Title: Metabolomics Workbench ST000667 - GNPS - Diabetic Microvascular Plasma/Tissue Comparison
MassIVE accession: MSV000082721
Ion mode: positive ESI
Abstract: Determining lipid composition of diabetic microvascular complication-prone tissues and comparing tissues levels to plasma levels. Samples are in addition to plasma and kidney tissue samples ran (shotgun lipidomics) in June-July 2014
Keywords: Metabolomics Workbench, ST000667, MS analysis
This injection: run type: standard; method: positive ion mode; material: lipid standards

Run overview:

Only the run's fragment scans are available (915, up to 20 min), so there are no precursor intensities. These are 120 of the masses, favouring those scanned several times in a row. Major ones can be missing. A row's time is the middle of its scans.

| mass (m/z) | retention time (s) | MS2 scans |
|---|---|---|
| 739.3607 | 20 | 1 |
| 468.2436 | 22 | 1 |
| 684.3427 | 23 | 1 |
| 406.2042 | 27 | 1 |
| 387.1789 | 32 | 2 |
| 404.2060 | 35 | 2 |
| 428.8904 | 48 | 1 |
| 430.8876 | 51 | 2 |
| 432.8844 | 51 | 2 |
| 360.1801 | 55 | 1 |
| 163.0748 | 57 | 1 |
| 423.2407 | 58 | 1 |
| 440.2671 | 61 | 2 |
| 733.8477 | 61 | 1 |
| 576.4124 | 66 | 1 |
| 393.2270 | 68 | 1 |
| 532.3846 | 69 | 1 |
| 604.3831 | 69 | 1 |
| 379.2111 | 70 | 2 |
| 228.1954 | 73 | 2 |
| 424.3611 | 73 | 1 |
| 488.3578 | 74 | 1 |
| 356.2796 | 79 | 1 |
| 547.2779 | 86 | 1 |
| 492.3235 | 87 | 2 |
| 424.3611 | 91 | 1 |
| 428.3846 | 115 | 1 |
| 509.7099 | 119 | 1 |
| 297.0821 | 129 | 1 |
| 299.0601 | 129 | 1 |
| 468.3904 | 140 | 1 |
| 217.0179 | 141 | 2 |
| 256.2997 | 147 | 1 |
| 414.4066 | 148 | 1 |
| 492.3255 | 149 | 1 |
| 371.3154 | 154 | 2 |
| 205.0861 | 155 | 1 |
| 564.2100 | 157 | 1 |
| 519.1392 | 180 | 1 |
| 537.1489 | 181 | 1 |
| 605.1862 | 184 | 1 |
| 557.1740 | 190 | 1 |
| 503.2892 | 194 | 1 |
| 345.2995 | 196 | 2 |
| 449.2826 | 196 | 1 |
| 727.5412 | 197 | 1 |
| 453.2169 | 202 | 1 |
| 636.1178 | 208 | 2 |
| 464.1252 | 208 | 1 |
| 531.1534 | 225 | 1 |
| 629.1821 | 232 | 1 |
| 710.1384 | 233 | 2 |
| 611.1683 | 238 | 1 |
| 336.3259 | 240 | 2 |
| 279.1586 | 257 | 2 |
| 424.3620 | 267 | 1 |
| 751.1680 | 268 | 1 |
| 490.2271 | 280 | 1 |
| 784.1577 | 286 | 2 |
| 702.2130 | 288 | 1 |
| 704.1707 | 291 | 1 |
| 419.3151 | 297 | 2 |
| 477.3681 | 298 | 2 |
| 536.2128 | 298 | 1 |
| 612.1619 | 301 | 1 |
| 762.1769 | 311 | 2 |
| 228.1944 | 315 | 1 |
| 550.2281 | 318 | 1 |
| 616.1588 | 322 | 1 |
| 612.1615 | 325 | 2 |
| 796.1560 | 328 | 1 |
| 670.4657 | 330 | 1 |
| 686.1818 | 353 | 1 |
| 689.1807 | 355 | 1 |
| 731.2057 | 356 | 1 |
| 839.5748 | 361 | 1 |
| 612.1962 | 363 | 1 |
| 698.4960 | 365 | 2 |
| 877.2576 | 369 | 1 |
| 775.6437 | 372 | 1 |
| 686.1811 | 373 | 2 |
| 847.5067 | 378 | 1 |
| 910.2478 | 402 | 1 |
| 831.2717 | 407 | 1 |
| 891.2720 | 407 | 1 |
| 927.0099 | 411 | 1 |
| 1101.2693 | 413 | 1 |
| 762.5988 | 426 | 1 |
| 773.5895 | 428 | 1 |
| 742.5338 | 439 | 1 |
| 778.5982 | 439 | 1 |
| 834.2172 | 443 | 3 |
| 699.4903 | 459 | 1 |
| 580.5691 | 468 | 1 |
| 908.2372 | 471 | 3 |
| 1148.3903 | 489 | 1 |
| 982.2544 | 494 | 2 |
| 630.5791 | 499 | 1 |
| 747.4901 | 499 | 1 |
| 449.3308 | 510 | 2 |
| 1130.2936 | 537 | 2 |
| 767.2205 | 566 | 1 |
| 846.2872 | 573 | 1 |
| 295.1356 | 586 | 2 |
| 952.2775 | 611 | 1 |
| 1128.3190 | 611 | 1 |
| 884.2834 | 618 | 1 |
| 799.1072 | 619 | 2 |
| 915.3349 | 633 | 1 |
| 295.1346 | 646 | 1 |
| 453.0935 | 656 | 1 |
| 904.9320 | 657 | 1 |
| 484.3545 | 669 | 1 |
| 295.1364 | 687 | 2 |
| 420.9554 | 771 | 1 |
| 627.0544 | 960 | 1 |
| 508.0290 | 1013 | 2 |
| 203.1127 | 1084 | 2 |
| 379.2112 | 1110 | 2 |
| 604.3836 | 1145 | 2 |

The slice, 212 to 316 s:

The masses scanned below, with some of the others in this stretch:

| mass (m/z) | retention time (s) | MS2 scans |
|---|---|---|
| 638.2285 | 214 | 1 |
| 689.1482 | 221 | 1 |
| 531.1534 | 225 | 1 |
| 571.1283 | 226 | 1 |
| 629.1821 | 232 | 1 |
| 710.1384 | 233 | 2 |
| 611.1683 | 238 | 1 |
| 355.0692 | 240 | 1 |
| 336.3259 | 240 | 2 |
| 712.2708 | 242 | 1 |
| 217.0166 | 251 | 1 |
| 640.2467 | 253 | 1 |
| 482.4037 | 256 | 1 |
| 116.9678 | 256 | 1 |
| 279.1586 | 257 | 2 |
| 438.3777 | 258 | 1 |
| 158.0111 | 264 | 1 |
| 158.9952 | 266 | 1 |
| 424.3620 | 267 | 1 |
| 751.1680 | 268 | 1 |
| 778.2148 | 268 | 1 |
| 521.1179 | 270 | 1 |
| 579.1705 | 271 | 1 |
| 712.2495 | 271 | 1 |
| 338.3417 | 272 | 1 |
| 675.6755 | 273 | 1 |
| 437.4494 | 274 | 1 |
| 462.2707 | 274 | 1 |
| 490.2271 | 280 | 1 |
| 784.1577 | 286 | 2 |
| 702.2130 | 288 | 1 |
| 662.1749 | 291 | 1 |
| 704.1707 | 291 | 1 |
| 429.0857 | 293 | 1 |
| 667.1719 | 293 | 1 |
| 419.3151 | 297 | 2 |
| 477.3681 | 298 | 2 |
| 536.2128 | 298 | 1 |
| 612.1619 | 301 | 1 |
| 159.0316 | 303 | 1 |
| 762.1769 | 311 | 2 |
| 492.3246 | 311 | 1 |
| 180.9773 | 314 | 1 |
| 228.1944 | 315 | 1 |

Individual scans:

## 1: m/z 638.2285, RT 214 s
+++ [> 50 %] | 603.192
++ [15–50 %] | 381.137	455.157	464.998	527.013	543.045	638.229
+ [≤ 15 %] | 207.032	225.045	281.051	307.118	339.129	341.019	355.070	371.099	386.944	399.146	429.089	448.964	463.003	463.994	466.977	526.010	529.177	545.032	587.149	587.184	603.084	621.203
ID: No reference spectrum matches. Formula candidates: C26H40NO17+, score 0.23. Losses from the precursor: H2O + NH3 to 603.192.

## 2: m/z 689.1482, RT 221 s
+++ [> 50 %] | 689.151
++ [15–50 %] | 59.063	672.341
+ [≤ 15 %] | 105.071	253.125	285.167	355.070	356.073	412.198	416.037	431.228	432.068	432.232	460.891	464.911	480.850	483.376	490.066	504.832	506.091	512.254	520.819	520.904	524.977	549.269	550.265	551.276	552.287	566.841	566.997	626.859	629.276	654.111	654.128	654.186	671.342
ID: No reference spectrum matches. No formula scored well. Losses from the precursor: H2O + NH3 to 654.111. Fragments with one fitting formula: 105.071 C8H9+.

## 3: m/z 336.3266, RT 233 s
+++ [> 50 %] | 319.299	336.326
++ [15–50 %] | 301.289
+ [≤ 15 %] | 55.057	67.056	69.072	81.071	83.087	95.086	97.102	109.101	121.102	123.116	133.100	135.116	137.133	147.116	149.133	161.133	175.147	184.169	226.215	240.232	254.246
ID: Composition C22H42NO+; not identified further. (p = 1.00).
Annotated peaks: 83.087: C6H11+; 95.086: C7H11+; 97.102: C7H13+; 109.101: C8H13+; 121.102: C9H13+; 123.116: C9H15+; 135.116: C10H15+; 254.246: C16H32NO+; 301.289: C22H37+; 319.299: C22H39O+; 336.326: precursor

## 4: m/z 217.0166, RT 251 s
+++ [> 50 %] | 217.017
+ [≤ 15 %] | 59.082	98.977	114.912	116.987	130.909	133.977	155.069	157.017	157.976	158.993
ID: Reads as metal adduct ion. (p = 0.62)

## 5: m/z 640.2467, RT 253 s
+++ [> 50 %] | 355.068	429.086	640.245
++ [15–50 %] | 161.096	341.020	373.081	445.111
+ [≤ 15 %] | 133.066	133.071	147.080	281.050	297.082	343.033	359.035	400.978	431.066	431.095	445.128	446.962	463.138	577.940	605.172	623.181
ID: Reads as siloxane background ion. (p = 0.95)

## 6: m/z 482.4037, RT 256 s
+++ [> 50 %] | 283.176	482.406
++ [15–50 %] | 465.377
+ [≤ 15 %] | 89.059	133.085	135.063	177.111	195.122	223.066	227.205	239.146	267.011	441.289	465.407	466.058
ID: Ion C25H56NO7+, likely [M+NH4]+ of C25H52O7; structure open. (p = 0.91). Likely class: Organooxygen compounds.
Structure candidates for C25H52O7 [M+NH4]+, most likely first: CCCCCCCCCCCCCOCCOCCOCCOCCOCCOCCO 0.22; CCCCCCCCCCCC(C)OCCOCCOCCOCCOCCOCCO (in silico) 0.10; not listed 0.68
Annotated peaks: 283.176: C12H27O7+; 465.377: C25H53O7+; 482.406: precursor

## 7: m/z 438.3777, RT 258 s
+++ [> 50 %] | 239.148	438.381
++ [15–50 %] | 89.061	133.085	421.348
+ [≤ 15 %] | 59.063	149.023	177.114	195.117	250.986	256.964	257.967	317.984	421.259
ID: Ion C23H52NO6+, likely [M+NH4]+ of C23H48O6; structure open. (p = 0.95).
Structure candidates for C23H48O6 [M+NH4]+, most likely first: 2-[2-[2-[2-(2-tridecoxyethoxy)ethoxy]ethoxy]ethoxy]ethanol, CCCCCCCCCCCCCOCCOCCOCCOCCOCCO 0.20; CCCCCCCCCCCC(C)OCCOCCOCCOCCOCCO (in silico) 0.08; CC(C)CC(C)CCCC(C)CCOCCOCCOCCOCCOCCO 0.03; not listed 0.69
Annotated peaks: 239.148: C10H23O6+; 421.348: C23H49O6+; 438.381: precursor

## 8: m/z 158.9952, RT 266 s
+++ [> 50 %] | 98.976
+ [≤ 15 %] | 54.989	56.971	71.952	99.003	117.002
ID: Reads as inorganic or metal-containing ion. (p = 0.80)

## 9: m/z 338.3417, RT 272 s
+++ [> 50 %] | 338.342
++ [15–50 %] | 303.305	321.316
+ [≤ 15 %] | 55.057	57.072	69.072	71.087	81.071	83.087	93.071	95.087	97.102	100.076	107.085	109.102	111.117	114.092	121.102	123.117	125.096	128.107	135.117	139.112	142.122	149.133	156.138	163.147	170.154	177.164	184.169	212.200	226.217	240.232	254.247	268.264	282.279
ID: Composition C22H44NO+; not identified further. (p = 1.00). Likely class: Fatty Acyls.
Annotated peaks: 93.071: C7H9+; 95.087: C7H11+; 97.102: C7H13+; 100.076: C5H10NO+; 107.085: C8H11+; 111.117: C8H15+; 114.092: C6H12NO+; 121.102: C9H13+; 123.117: C9H15+; 125.096: C8H13O+; 128.107: C7H14NO+; 135.117: C10H15+; 139.112: C9H15O+; 142.122: C8H16NO+; 149.133: C11H17+; 156.138: C9H18NO+; 163.147: C12H19+; 170.154: C10H20NO+; 177.164: C13H21+; 184.169: C11H22NO+; 212.200: C13H26NO+; 226.217: C14H28NO+; 240.232: C15H30NO+; 254.247: C16H32NO+; 268.264: C17H34NO+; 282.279: C18H36NO+; 303.305: C22H39+; 321.316: C22H41O+; 338.342: precursor

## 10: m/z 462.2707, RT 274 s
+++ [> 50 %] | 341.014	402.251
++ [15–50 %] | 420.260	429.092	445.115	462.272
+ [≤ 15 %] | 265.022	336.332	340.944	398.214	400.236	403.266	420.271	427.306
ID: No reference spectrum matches. No formula scored well. Losses from the precursor: C2H2O to 420.260, C2H4O2 to 402.251.

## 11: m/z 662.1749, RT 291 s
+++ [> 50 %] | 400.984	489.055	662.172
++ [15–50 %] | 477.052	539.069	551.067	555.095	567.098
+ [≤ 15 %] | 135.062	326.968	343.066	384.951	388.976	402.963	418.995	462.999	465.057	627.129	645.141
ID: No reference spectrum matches. Formula candidates: C30H32NO16+, score 0.11.

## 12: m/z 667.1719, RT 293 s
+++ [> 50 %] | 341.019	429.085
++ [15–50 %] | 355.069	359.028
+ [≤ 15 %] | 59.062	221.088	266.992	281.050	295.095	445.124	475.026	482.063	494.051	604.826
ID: Reads as siloxane background ion. (p = 0.95)

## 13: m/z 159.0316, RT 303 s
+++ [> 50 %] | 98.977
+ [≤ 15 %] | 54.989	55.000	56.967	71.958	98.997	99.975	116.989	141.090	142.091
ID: Reads as inorganic or metal-containing ion. (p = 0.80)

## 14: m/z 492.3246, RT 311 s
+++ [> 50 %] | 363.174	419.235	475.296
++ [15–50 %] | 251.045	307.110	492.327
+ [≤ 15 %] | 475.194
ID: Ion C28H47NO4P+, likely [M+NH4]+ of C28H43O4P; structure open. (p = 0.94). Likely class: Organic phosphoric acids and derivatives.
Structure candidates for C28H43O4P [M+NH4]+, most likely first: bis(2,4-ditert-butylphenyl) hydrogen phosphate, CC(C)(C)c1ccc(OP(=O)(O)Oc2ccc(C(C)(C)C)cc2C(C)(C)C)c(C(C)(C)C)c1 0.43; not listed 0.57
Annotated peaks: 251.045: C12H12O4P+; 307.110: C16H20O4P+; 363.174: C20H28O4P+; 419.235: C24H36O4P+; 475.296: C28H44O4P+; 492.327: precursor

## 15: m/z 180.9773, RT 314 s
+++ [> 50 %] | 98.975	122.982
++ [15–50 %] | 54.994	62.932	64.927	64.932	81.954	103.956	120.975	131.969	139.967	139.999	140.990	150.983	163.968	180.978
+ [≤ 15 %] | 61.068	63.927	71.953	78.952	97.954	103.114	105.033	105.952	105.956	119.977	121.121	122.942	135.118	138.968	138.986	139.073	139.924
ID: Reads as inorganic or metal-containing ion. (p = 0.80)

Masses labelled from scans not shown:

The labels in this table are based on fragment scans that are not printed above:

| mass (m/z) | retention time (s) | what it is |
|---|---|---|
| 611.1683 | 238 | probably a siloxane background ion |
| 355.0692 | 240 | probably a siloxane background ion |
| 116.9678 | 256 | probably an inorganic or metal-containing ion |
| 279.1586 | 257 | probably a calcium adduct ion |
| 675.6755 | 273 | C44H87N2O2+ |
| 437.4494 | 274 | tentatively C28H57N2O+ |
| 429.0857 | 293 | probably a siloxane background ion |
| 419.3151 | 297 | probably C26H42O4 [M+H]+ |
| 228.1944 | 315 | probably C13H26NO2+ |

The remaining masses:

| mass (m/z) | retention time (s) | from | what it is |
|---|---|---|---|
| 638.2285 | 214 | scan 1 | unlabelled |
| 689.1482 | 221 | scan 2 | unlabelled |
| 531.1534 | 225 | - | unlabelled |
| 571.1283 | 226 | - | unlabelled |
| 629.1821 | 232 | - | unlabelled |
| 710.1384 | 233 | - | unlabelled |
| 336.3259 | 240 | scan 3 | C22H42NO+ |
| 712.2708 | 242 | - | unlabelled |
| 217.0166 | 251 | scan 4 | probably a metal adduct ion |
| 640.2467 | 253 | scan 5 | probably a siloxane background ion |
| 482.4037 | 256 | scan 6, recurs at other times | probably C25H52O7 [M+NH4]+ (perhaps background, or a peak's tail) |
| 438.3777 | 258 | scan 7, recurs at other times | probably C23H48O6 [M+NH4]+ (perhaps background, or a peak's tail) |
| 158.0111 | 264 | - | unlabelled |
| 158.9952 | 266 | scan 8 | probably an inorganic or metal-containing ion |
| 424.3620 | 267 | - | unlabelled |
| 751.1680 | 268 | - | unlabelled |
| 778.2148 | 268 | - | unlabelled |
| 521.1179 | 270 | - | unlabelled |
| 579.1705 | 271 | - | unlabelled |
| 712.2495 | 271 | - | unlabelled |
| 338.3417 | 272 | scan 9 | C22H44NO+ |
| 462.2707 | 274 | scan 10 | unlabelled |
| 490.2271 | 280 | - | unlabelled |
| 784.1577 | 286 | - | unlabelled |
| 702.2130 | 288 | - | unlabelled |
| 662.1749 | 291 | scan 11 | unlabelled |
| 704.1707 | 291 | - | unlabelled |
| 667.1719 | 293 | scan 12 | probably a siloxane background ion |
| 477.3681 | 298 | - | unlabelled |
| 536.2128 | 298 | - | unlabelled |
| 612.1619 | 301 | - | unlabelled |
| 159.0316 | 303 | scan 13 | probably an inorganic or metal-containing ion |
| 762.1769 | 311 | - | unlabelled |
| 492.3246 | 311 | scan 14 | probably C28H43O4P [M+NH4]+ |
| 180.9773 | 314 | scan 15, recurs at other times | probably an inorganic or metal-containing ion (perhaps background, or a peak's tail) |